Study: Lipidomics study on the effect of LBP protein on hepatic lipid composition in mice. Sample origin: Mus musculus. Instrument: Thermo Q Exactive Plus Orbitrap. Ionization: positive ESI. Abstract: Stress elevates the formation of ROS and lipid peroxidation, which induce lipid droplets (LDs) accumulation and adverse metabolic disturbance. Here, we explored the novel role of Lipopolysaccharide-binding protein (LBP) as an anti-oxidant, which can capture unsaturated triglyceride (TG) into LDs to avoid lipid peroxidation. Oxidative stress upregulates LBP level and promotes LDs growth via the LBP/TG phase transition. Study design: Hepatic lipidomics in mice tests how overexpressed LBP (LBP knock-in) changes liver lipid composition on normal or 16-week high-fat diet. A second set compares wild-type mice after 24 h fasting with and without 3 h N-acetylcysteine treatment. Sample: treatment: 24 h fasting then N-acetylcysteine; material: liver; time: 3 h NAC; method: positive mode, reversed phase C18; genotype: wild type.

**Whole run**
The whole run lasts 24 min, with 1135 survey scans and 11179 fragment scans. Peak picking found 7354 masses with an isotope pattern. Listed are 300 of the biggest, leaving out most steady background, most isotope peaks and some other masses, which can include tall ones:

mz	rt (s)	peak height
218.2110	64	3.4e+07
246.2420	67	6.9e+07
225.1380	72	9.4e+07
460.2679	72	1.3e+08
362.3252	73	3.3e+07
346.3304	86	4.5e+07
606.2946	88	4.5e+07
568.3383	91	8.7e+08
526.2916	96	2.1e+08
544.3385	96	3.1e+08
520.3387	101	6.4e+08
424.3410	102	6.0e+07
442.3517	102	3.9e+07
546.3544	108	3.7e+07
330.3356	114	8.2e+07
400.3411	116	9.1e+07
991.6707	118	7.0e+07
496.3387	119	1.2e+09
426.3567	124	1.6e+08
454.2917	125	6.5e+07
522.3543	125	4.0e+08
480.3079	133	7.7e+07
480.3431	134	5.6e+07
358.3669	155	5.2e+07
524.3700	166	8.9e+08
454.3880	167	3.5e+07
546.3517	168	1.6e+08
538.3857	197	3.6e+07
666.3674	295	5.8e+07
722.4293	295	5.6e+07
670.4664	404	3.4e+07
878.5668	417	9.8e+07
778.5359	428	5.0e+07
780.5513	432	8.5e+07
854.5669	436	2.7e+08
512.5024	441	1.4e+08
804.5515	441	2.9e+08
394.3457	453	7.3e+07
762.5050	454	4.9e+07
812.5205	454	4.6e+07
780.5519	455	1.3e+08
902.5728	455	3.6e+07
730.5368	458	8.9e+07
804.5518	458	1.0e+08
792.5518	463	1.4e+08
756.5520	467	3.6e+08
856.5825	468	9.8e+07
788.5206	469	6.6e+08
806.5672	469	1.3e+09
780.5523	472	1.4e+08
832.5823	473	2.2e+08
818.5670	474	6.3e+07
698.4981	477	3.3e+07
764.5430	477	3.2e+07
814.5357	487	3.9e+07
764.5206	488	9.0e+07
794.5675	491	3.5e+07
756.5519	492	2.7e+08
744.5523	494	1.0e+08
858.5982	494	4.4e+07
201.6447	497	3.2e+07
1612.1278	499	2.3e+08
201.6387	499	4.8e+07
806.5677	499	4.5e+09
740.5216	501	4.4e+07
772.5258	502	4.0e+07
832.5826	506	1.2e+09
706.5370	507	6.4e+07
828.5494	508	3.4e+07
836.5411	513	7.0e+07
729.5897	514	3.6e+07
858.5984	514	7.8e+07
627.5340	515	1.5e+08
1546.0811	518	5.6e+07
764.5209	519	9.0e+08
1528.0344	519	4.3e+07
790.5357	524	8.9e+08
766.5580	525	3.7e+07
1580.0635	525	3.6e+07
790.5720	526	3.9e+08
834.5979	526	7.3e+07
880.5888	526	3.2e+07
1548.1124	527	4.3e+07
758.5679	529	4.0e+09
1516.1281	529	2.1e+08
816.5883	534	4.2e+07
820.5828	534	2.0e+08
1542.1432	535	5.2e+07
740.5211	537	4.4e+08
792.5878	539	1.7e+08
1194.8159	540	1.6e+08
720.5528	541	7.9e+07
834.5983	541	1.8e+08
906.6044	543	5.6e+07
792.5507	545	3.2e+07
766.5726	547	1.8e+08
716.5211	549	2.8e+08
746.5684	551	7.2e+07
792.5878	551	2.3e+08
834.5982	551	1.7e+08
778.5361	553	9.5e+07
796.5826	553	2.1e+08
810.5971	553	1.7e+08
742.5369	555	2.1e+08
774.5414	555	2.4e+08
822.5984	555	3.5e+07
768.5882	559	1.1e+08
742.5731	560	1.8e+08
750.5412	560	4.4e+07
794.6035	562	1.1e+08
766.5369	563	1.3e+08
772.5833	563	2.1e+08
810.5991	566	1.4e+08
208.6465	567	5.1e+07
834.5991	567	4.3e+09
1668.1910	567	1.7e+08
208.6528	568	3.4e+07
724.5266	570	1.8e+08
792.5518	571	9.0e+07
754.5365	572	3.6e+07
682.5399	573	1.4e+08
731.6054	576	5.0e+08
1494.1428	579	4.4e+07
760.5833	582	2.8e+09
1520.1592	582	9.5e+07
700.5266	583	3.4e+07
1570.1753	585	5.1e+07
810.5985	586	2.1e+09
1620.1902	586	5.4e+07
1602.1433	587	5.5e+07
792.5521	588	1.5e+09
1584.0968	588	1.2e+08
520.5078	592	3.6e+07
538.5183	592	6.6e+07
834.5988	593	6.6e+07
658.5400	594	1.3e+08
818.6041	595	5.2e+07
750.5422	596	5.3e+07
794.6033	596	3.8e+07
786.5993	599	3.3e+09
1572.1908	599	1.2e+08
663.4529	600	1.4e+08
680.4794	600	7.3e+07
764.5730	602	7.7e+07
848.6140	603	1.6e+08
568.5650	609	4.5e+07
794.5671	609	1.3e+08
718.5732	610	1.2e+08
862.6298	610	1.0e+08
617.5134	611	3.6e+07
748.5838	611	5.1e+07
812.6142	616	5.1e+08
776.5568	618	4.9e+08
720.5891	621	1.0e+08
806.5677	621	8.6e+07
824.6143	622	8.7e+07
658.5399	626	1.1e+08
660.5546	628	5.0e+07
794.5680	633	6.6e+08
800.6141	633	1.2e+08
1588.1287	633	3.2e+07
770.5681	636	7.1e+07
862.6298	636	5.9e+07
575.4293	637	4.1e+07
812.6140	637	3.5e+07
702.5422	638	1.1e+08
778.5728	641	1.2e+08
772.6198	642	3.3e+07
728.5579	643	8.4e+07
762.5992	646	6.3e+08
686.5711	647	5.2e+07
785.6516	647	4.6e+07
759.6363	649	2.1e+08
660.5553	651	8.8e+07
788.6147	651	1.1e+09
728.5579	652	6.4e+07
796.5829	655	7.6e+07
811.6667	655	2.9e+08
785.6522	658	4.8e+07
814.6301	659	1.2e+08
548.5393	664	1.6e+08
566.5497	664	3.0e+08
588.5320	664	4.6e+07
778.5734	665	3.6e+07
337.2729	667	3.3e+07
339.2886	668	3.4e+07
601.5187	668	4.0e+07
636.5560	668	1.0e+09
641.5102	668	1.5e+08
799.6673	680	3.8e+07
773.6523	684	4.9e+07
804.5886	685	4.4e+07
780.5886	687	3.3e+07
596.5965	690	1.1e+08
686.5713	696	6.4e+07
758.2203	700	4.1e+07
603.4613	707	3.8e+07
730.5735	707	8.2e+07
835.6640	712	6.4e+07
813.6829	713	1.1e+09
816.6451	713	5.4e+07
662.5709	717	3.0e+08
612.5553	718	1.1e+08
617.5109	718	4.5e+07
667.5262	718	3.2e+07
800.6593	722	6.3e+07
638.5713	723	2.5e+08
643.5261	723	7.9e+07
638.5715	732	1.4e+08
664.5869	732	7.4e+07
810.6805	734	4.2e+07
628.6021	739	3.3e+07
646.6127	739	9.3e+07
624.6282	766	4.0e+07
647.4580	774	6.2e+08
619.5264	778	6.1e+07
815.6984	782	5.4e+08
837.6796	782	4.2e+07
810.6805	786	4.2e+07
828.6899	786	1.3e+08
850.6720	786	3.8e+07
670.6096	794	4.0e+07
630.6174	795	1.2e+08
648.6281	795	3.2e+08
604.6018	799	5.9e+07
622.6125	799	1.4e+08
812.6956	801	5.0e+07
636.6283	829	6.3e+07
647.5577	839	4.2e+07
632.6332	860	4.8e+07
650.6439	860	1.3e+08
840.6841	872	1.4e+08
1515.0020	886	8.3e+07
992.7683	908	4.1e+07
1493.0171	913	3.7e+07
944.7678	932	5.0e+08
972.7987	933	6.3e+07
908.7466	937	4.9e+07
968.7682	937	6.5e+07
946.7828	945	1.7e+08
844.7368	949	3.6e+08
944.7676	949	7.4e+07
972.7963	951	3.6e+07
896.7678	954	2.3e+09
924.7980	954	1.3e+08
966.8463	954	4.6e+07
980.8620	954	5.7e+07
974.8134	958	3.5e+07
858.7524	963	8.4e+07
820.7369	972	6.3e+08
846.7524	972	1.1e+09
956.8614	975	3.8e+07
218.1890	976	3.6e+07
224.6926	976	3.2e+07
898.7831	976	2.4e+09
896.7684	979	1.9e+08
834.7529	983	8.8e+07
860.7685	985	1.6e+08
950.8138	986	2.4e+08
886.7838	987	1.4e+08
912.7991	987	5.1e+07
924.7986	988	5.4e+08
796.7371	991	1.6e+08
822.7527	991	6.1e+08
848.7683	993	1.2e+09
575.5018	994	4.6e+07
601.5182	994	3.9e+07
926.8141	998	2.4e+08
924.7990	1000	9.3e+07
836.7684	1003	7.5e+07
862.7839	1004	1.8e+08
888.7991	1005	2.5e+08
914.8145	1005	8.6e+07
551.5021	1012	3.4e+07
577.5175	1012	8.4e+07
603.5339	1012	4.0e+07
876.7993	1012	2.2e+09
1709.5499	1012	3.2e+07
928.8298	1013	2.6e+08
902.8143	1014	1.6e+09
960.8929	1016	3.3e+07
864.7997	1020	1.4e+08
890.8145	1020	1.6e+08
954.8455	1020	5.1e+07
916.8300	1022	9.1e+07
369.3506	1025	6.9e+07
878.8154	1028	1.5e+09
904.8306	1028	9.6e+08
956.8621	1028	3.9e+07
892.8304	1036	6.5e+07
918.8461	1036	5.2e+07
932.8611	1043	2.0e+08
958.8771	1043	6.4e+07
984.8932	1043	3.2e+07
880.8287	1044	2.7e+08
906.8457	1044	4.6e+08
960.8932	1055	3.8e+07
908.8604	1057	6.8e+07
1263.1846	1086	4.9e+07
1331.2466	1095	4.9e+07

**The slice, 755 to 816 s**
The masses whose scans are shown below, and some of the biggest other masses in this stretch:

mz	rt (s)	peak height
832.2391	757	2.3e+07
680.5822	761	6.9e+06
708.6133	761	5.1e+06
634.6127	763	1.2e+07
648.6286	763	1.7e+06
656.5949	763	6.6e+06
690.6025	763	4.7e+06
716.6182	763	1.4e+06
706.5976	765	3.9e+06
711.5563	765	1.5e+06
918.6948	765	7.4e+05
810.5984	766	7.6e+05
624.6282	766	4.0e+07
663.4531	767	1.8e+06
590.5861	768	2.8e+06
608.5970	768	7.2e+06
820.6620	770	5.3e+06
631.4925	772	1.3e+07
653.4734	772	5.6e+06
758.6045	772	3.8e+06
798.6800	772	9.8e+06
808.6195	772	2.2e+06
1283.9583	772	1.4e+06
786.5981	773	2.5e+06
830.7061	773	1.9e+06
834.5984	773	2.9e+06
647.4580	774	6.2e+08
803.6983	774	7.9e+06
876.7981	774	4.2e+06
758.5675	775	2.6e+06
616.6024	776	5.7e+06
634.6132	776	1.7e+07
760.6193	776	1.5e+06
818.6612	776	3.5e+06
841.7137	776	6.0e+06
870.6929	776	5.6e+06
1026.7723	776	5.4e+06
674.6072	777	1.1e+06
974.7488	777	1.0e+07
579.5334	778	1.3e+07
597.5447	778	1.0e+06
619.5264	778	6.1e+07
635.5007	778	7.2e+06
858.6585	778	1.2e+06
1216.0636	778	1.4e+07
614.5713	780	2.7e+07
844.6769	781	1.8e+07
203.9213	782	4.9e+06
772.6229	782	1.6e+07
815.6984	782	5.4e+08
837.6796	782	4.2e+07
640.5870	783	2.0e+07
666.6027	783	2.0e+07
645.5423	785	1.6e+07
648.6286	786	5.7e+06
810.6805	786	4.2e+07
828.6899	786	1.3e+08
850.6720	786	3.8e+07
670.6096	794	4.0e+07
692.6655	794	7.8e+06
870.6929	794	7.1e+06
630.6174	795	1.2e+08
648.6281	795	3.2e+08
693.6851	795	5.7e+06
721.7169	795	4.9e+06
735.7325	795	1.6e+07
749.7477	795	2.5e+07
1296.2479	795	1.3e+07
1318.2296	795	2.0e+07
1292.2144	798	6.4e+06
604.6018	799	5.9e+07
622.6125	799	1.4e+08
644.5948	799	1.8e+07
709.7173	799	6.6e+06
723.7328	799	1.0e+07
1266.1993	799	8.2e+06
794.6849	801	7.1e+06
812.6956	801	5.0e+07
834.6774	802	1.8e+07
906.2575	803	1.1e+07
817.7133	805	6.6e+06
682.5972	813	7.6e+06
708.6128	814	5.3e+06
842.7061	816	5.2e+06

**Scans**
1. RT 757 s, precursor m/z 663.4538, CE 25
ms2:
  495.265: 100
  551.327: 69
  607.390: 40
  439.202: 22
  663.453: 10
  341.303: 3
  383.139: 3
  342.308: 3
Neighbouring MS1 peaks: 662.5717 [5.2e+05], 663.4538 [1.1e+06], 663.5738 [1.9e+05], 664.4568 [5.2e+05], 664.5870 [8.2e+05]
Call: C42H63O4P, seen as [M+H]+. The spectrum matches Tris(2,4-di-tert-butylphenyl)phosphate, CC(C)(C)c1ccc(OP(=O)(Oc2ccc(C(C)(C)C)cc2C(C)(C)C)Oc2ccc(C(C)(C)C)cc2C(C)(C)C)c(C(C)(C)C)c1 (MSI level 2). Class: Organic acids and derivatives / Organic phosphoric acids and derivatives.
Assigned peaks:
439.202 C26H32O4P+
495.265 C30H40O4P+
551.327 C34H48O4P+
607.390 C38H56O4P+
663.453 C42H64O4P+ (precursor)

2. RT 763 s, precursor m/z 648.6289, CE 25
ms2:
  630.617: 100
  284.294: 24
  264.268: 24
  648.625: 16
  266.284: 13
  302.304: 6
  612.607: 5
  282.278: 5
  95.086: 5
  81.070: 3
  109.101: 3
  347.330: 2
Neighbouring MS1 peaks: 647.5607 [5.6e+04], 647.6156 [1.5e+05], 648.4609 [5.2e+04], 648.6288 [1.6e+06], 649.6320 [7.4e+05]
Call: Ion formula C42H82NO3+; adduct and structure open. Confidence 1.00.
Assigned peaks:
95.086 C7H11+
264.268 C18H34N+
266.284 C18H36N+
612.607 C42H78NO+
630.617 C42H80NO2+
648.625 C42H82NO3+ (precursor)

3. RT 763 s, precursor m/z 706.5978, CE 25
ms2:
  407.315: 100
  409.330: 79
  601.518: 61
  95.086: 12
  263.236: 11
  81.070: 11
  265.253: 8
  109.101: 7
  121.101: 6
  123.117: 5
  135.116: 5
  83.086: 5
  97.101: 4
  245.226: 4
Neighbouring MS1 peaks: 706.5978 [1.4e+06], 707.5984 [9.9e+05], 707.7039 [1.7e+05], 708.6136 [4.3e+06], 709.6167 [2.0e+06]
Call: Ion formula probably C43H80NO6+.
Assigned peaks:
81.070 C6H9+
83.086 C6H11+
95.086 C7H11+
97.101 C7H13+
109.101 C8H13+
121.101 C9H13+
123.117 C9H15+
135.116 C10H15+
265.253 C18H33O+
407.315 C25H43O4+
409.330 C25H45O4+
601.518 C39H69O4+

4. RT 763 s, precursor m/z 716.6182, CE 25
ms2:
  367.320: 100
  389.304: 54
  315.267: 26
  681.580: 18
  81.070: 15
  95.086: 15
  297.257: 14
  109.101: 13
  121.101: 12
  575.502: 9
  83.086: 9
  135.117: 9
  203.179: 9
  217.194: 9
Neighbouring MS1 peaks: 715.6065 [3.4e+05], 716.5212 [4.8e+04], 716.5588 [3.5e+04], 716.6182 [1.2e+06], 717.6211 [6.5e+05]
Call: diacylglycerol; DG 20:1_22:4; C45H78O5; [M+NH4]+.
Assigned peaks:
81.070 C6H9+
83.086 C6H11+
95.086 C7H11+
109.101 C8H13+
121.101 C9H13+
135.117 C10H15+
203.179 C15H23+
297.257 C22H33+
367.320 C23H43O3+
389.304 C25H41O3+
575.502 C37H67O4+
681.580 C45H77O4+

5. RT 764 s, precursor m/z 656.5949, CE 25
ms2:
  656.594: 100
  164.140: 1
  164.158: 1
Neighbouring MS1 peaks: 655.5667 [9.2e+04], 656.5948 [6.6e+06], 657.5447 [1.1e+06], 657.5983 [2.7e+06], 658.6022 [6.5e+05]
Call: Tentatively the lipid Cer 41:2;O2 (C41H79NO3, [M+Na]+). Another ion of the same compound would help confirm this. Confidence 0.90.
Assigned peaks:
164.140 C9H19NNa+
656.594 C41H79NNaO3+ (precursor)

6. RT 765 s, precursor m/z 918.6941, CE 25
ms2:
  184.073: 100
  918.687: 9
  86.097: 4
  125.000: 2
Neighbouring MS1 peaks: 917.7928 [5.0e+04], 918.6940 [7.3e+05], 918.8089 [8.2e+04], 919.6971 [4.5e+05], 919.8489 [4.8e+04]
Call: Fragments are those of a phosphatidylcholine. Mass fits PC 46:6, C54H96NO8P, as [M+H]+.
Assigned peaks:
86.097 C5H12N+
184.073 C5H15NO4P+
918.687 C54H97NO8P+ (precursor)

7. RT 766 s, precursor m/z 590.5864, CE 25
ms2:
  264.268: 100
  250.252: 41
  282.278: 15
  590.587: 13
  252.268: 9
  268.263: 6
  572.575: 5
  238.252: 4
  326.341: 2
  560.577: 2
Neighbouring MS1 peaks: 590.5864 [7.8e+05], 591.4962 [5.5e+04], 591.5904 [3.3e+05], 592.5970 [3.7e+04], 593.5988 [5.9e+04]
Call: Ion formula C39H76NO2+; adduct and structure open. Confidence 0.99. Class: Sphingolipids.
Assigned peaks:
250.252 C17H32N+
252.268 C17H34N+
264.268 C18H34N+
268.263 C17H34NO+
282.278 C18H36NO+
590.587 C39H76NO2+ (precursor)

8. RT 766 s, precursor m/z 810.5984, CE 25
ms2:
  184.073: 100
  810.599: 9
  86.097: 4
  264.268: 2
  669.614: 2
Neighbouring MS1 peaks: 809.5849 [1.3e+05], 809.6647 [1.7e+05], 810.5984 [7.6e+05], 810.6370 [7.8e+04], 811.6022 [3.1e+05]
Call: Fragments are those of a phosphatidylcholine. Mass fits PC 38:4, C46H84NO8P, as [M+H]+.
Assigned peaks:
86.097 C5H12N+
184.073 C5H15NO4P+
810.599 C46H85NO8P+ (precursor)

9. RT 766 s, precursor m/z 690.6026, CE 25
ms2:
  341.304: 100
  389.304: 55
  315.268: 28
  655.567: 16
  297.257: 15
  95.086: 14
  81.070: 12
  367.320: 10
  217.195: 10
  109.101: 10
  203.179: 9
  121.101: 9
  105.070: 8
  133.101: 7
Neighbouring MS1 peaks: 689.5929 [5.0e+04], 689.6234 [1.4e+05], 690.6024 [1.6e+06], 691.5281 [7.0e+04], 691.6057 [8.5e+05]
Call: Lipid: DG 18:0_22:4 (C43H76O5, [M+NH4]+).
Assigned peaks:
81.070 C6H9+
95.086 C7H11+
105.070 C8H9+
109.101 C8H13+
121.101 C9H13+
133.101 C10H13+
217.195 C16H25+
297.257 C22H33+
315.268 C22H35O+
341.304 C21H41O3+
367.320 C23H43O3+
655.567 C43H75O4+

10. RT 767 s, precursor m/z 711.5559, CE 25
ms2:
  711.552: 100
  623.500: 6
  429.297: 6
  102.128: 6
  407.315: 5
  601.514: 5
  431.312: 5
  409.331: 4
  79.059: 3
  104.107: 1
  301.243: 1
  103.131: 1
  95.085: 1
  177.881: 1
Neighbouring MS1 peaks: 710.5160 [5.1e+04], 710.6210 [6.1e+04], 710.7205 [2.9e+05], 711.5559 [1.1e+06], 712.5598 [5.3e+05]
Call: Low-mass fragments fit 104.107 C5H14NO+, 102.128 C6H16N+, 95.085 C7H11+. Commonly read as 104.107 (choline), though other structures fit.

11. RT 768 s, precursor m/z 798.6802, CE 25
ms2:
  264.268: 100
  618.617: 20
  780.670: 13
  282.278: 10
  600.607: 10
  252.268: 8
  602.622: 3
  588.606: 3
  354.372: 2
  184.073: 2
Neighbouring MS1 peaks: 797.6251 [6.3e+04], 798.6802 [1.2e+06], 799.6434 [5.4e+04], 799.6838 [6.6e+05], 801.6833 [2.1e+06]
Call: hexosylceramide; HexCer 18:1;O2/23:0; C47H91NO8; [M+H]+.
Assigned peaks:
264.268 C18H34N+
600.607 C41H78NO+
618.617 C41H80NO2+
780.670 C47H90NO7+

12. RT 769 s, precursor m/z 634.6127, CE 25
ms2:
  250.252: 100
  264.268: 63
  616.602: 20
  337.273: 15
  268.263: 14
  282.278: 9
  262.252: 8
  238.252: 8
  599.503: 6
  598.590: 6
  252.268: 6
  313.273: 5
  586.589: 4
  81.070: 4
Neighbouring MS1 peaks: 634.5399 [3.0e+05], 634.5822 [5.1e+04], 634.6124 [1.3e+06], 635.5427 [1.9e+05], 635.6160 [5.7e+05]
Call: Elutes with scan 5, and the two masses fit one molecule, C41H79NO3, as [M+Na]+ there and [M+H]+ here. ceramide; Cer 41:2;O2; C41H79NO3; [M+H]+.
Assigned peaks:
238.252 C16H32N+
250.252 C17H32N+
313.273 C19H37O3+
616.602 C41H78NO2+

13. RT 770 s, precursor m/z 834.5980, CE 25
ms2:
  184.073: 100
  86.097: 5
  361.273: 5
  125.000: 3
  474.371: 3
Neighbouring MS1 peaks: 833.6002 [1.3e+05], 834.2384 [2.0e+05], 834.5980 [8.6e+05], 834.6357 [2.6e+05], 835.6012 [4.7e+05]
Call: PC 40:6, C48H84NO8P, [M+H]+; phosphatidylcholine by its class-specific fragments. Only the total of carbons and double bonds is known.
Assigned peaks:
86.097 C5H12N+
184.073 C5H15NO4P+

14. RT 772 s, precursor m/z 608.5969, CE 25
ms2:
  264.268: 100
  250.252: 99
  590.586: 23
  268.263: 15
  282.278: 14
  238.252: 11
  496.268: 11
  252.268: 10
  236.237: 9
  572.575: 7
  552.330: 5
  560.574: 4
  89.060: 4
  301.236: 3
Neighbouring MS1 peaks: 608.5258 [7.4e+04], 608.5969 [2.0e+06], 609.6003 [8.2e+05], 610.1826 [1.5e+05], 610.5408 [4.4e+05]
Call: Level 3: Cer 39:1;O2 | C39H77NO3 | [M+H]+. Only the total of carbons and double bonds is known.
Assigned peaks:
236.237 C16H30N+
590.586 C39H76NO2+

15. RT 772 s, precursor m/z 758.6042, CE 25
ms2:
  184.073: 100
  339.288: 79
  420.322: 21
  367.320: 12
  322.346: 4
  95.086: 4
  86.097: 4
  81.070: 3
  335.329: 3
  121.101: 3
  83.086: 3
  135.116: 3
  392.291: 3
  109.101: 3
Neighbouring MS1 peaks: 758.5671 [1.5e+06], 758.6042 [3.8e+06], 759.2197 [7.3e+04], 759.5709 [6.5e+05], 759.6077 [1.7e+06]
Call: Ion formula C43H85NO7P+; adduct and structure open. Confidence 0.98. Class: Glycerophospholipids.
Assigned peaks:
95.086 C7H11+
184.073 C5H15NO4P+
322.346 C22H44N+
367.320 C23H43O3+

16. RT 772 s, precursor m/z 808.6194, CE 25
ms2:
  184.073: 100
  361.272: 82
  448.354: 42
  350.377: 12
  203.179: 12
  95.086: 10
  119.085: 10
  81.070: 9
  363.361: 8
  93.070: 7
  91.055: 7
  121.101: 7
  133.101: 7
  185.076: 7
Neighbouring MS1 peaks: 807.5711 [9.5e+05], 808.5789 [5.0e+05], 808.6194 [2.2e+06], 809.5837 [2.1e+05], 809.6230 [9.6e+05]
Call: Ion formula C47H87NO7P+; adduct and structure open. Confidence 0.99. Class: Glycerophospholipids.
Assigned peaks:
81.070 C6H9+
91.055 C7H7+
93.070 C7H9+
95.086 C7H11+
119.085 C9H11+
121.101 C9H13+
133.101 C10H13+
184.073 C5H15NO4P+
203.179 C15H23+
448.354 C28H48O4+•

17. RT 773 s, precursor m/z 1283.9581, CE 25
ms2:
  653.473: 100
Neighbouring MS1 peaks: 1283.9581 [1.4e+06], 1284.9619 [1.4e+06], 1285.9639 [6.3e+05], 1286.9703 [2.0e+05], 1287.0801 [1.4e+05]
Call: Ion formula probably C78H132NaO12+. Another ion of the same compound would help confirm this. Much of the strong signal is not assigned to this ion.

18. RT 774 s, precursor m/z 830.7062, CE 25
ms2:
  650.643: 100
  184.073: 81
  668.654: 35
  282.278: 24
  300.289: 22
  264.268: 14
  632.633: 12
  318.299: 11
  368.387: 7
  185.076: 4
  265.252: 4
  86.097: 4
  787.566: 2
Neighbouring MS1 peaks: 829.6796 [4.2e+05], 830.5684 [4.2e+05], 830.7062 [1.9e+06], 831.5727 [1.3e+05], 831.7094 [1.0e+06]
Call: Mass differences fit C6H10O5 to 668.654, C6H12O6 to 650.643.

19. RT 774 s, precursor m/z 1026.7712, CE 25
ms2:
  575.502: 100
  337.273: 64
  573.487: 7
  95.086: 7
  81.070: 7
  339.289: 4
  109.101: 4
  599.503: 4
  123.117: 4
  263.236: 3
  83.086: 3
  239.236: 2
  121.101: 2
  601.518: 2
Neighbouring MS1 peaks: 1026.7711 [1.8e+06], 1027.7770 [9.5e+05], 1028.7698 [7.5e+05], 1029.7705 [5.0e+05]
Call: Low-mass fragments fit 95.086 C7H11+, 81.070 C6H9+.

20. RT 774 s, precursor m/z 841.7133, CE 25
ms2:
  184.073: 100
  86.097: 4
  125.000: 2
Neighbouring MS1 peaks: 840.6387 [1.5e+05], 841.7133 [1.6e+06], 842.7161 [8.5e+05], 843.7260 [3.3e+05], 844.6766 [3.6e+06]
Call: Lipid SM 44:2;O2 (C49H97N2O6P, [M+H]+); chains and positions are not fixed. Confidence 0.97.
Assigned peaks:
86.097 C5H12N+
184.073 C5H15NO4P+

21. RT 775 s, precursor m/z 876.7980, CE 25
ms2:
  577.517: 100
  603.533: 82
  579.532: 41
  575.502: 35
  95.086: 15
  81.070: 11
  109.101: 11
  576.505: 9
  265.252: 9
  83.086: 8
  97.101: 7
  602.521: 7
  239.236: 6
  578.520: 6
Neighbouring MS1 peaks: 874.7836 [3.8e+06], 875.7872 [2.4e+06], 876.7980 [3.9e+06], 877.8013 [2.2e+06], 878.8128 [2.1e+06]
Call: [M+NH4]+ of TG 52:2, C55H102O6 (rule-based lipid annotation). Only the total of carbons and double bonds is known.
Assigned peaks:
81.070 C6H9+
83.086 C6H11+
95.086 C7H11+
97.101 C7H13+
109.101 C8H13+
265.252 C18H33O+
575.502 C37H67O4+
603.533 C39H71O4+

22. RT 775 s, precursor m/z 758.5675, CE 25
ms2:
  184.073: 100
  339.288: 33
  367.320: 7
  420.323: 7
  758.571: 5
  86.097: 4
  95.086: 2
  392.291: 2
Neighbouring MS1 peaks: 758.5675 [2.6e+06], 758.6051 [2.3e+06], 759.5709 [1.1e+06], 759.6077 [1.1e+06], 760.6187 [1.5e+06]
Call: PC 34:2, C42H80NO8P, [M+H]+; phosphatidylcholine by its class-specific fragments.
Assigned peaks:
184.073 C5H15NO4P+
339.288 C21H39O3+
367.320 C23H43O3+
420.323 C22H47NO4P+
758.571 C42H81NO8P+ (precursor)

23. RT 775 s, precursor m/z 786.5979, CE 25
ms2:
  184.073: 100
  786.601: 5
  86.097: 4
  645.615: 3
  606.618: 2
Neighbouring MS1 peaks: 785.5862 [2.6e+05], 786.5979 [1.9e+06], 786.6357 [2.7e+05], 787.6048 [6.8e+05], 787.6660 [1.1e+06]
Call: Lipid: PC 36:2 (C44H84NO8P, [M+H]+).
Assigned peaks:
86.097 C5H12N+
184.073 C5H15NO4P+
786.601 C44H85NO8P+ (precursor)

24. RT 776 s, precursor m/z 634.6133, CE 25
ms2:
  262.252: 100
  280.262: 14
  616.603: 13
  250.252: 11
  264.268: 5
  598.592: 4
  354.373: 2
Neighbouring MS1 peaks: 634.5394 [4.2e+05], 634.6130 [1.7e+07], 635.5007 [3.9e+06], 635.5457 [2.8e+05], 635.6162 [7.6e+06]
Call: Likely formula C41H79NO3 ([M+H]+, ion C41H80NO3+). Confidence 0.96. Class: Fatty Acyls.
Assigned peaks:
250.252 C17H32N+
262.252 C18H32N+
616.603 C41H78NO2+

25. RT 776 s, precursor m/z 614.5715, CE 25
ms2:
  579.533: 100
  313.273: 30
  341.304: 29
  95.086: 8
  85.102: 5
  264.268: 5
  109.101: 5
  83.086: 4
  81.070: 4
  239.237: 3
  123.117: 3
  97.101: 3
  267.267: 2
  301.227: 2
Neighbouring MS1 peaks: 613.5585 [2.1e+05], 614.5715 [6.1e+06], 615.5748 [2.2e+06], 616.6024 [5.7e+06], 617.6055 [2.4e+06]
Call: Fragments are those of a diacylglycerol. Mass fits DG 16:0_18:0, C37H72O5, as [M+NH4]+.
Assigned peaks:
83.086 C6H11+
85.102 C6H13+
95.086 C7H11+
109.101 C8H13+
264.268 C18H34N+
313.273 C19H37O3+
341.304 C21H41O3+
579.533 C37H71O4+

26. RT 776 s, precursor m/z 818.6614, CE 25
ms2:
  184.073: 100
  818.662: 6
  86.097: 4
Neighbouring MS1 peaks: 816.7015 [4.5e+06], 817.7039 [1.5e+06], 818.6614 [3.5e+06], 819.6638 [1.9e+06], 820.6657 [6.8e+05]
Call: Fragments are those of a phosphatidylcholine. Mass fits PC 38:0, C46H92NO8P, as [M+H]+. Sum composition; the individual chains are not resolved.
Assigned peaks:
184.073 C5H15NO4P+
818.662 C46H93NO8P+ (precursor)

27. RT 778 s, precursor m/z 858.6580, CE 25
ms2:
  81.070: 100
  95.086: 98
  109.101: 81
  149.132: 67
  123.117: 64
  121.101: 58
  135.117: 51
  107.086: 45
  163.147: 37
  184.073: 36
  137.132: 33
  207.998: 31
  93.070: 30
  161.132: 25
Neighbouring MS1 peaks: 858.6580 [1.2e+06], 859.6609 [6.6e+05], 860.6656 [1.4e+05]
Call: Low-mass fragments fit 149.132 C11H17+, 137.132 C10H17+, 135.117 C10H15+, 123.117 C9H15+, 121.101 C9H13+, 109.101 C8H13+, 107.086 C8H11+, 95.086 C7H11+, 93.070 C7H9+, 81.070 C6H9+.

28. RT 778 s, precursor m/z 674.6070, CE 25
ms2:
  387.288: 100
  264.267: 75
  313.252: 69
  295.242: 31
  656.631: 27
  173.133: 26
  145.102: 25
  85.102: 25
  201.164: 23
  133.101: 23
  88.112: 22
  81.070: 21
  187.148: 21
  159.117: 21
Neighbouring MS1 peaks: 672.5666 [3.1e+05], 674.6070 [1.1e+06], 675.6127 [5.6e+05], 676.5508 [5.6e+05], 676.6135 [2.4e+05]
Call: Ion formula C43H80NO4+; adduct and structure open. Confidence 0.99. Class: Glycerolipids.
Assigned peaks:
81.070 C6H9+
85.102 C6H13+
133.101 C10H13+
145.102 C11H13+
159.117 C12H15+
173.133 C13H17+
187.148 C14H19+
201.164 C15H21+
295.242 C22H31+
313.252 C22H33O+

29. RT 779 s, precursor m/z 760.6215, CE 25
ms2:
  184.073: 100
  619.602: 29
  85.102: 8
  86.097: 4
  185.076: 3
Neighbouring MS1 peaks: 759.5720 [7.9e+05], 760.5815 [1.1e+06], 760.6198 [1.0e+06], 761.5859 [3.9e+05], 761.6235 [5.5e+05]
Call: Ion formula C43H87NO7P+; adduct and structure open. Confidence 1.00. Class: Glycerophospholipids.
Assigned peaks:
85.102 C6H13+
184.073 C5H15NO4P+
619.602 C41H79O3+

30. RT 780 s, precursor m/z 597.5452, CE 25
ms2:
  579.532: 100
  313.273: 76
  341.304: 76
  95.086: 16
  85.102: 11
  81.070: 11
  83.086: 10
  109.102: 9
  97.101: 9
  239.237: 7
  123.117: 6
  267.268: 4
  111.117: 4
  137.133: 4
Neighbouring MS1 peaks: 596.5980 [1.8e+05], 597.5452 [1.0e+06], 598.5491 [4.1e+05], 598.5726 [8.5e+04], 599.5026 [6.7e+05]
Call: Appears at about the same time as scan 25, and the two masses fit one molecule, C37H72O5, as [M+NH4]+ there and [M+H]+ here. The ion is then C37H73O5+.

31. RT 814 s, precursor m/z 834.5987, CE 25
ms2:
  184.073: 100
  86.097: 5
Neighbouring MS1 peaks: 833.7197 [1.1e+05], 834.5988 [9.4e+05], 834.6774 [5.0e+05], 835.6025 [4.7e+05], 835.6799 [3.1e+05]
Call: phosphatidylcholine; PC 40:6; C48H84NO8P; [M+H]+.
Assigned peaks:
86.097 C5H12N+
184.073 C5H15NO4P+

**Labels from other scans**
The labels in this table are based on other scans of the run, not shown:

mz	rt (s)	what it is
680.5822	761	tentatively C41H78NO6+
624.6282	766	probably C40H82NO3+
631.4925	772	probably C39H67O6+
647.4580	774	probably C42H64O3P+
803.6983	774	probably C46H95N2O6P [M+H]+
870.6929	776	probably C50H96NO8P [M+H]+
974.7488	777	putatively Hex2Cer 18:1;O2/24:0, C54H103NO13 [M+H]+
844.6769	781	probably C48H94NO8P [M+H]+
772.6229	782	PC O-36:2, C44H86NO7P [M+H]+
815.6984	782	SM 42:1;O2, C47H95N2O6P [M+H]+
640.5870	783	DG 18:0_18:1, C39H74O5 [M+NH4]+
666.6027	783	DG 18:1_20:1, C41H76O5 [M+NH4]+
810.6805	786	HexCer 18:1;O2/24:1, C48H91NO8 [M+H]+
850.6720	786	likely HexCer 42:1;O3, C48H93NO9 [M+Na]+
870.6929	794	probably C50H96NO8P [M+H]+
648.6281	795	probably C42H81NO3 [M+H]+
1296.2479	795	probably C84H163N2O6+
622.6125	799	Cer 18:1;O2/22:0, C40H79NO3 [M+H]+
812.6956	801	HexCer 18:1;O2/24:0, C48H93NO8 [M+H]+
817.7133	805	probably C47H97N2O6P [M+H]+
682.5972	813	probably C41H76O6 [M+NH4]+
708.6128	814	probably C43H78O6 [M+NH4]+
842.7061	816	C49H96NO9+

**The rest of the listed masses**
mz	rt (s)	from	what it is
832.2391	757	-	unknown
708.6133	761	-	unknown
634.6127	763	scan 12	Cer 41:2;O2, C41H79NO3 [M+H]+
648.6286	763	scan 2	C42H82NO3+
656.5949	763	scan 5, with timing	probably [M+Na]+ of the molecule that gives 634.6127 (Cer 41:2;O2)
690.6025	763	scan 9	DG 18:0_22:4, C43H76O5 [M+NH4]+
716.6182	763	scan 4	DG 20:1_22:4, C45H78O5 [M+NH4]+
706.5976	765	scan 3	tentatively C43H80NO6+
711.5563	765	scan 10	unknown
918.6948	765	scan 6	PC 46:6, C54H96NO8P [M+H]+
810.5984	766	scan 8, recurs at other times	PC 38:4, C46H84NO8P [M+H]+ (perhaps background, or a peak's tail)
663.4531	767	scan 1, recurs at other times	putatively Tris(2,4-di-tert-butylphenyl)phosphate, C42H63O4P [M+H]+, usually a lab contaminant (perhaps background, or a peak's tail)
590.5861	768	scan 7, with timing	probably [M+H-H2O]+ of the molecule that gives 608.5970 (Cer 39:1;O2)
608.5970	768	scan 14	Cer 39:1;O2, C39H77NO3 [M+H]+
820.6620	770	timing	probably [M+Na]+ of the molecule that gives 798.6800 (HexCer 18:1;O2/23:0)
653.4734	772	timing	probably [M+Na]+ of the molecule that gives 631.4925 (C39H66O6)
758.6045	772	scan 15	C43H85NO7P+
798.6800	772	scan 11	HexCer 18:1;O2/23:0, C47H91NO8 [M+H]+
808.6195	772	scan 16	C47H87NO7P+
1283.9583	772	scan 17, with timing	probably [2M+Na]+ of the molecule that gives 631.4925 (C39H66O6)
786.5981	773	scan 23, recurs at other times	PC 36:2, C44H84NO8P [M+H]+ (perhaps background, or a peak's tail)
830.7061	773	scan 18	unknown
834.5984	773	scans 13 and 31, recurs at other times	PC 40:6, C48H84NO8P [M+H]+ (perhaps background, or a peak's tail)
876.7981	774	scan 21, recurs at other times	TG 52:2, C55H102O6 [M+NH4]+ (perhaps background, or a peak's tail)
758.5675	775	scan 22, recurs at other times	PC 34:2, C42H80NO8P [M+H]+ (perhaps background, or a peak's tail)
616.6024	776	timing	probably [M+H-H2O]+ of the molecule that gives 634.6132 (C41H79NO3)
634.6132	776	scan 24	probably C41H79NO3 [M+H]+
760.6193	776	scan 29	C43H87NO7P+
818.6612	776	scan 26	PC 38:0, C46H92NO8P [M+H]+
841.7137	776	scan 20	SM 44:2;O2, C49H97N2O6P [M+H]+
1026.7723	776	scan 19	unknown
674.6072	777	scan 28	C43H80NO4+
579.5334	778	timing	probably [M+H-H2O]+ of the molecule that gives 614.5713 (DG 16:0_18:0)
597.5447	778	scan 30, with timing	probably [M+H]+ of the molecule that gives 614.5713 (DG 16:0_18:0)
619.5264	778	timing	probably [M+Na]+ of the molecule that gives 614.5713 (DG 16:0_18:0)
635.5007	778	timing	probably [M+K]+ of the molecule that gives 614.5713 (DG 16:0_18:0)
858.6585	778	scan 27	unknown
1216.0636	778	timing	probably [2M+Na]+ of the molecule that gives 614.5713 (DG 16:0_18:0)
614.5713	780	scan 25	DG 16:0_18:0, C37H72O5 [M+NH4]+
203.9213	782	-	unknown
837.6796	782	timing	probably [M+Na]+ of the molecule that gives 815.6984 (SM 42:1;O2)
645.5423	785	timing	probably [M+Na]+ of the molecule that gives 640.5870 (DG 18:0_18:1)
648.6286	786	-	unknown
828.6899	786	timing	probably [M+H]+ of the molecule that gives 850.6720 (likely HexCer 42:1;O3)
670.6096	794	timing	probably [M+Na]+ of the molecule that gives 648.6281 (C42H81NO3)
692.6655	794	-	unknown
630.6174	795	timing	probably [M+H-H2O]+ of the molecule that gives 648.6281 (C42H81NO3)
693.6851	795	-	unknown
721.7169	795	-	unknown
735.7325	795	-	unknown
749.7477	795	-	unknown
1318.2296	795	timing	probably [2M+Na]+ of the molecule that gives 648.6281 (C42H81NO3)
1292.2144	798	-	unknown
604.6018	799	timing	probably [M+H-H2O]+ of the molecule that gives 622.6125 (Cer 18:1;O2/22:0)
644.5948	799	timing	probably [M+Na]+ of the molecule that gives 622.6125 (Cer 18:1;O2/22:0)
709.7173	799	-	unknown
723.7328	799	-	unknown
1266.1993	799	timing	probably [2M+Na]+ of the molecule that gives 622.6125 (Cer 18:1;O2/22:0)
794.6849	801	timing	probably [M+H-H2O]+ of the molecule that gives 812.6956 (HexCer 18:1;O2/24:0)
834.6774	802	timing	probably [M+Na]+ of the molecule that gives 812.6956 (HexCer 18:1;O2/24:0)
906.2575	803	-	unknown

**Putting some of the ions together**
- At 763 s, 2 masses probably come from one molecule, Cer 41:2;O2 (C41H79NO3): 634.6127 [M+H]+ and 656.5949 [M+Na]+.
- At 768 s, 2 masses probably come from one molecule, Cer 39:1;O2 (C39H77NO3): 608.5970 [M+H]+ and 590.5861 [M+H-H2O]+.
- At 772 s, 2 masses probably come from one molecule, HexCer 18:1;O2/23:0 (C47H91NO8): 798.6800 [M+H]+ and 820.6620 [M+Na]+.
- At 772 s, 3 masses probably come from one molecule, C39H66O6: 631.4925 [M+H]+, 653.4734 [M+Na]+ and 1283.9583 [2M+Na]+.
- At 776 s, 2 masses probably come from one molecule, C41H79NO3: 634.6132 [M+H]+ and 616.6024 [M+H-H2O]+.
- At 780 s, 6 masses probably come from one molecule, DG 16:0_18:0 (C37H72O5): 614.5713 [M+NH4]+, 597.5447 [M+H]+, 619.5264 [M+Na]+, 635.5007 [M+K]+, 579.5334 [M+H-H2O]+ and 1216.0636 [2M+Na]+.
- At 782 s, 2 masses probably come from one molecule, SM 42:1;O2 (C47H95N2O6P): 815.6984 [M+H]+ and 837.6796 [M+Na]+.
- At 783 s, 2 masses probably come from one molecule, DG 18:0_18:1 (C39H74O5): 640.5870 [M+NH4]+ and 645.5423 [M+Na]+.
- At 786 s, 2 masses probably come from one molecule, likely HexCer 42:1;O3 (C48H93NO9): 850.6720 [M+Na]+ and 828.6899 [M+H]+.
- At 795 s, 4 masses probably come from one molecule, C42H81NO3: 648.6281 [M+H]+, 670.6096 [M+Na]+, 630.6174 [M+H-H2O]+ and 1318.2296 [2M+Na]+.
- At 799 s, 4 masses probably come from one molecule, Cer 18:1;O2/22:0 (C40H79NO3): 622.6125 [M+H]+, 644.5948 [M+Na]+, 604.6018 [M+H-H2O]+ and 1266.1993 [2M+Na]+.
- At 801 s, 3 masses probably come from one molecule, HexCer 18:1;O2/24:0 (C48H93NO8): 812.6956 [M+H]+, 834.6774 [M+Na]+ and 794.6849 [M+H-H2O]+.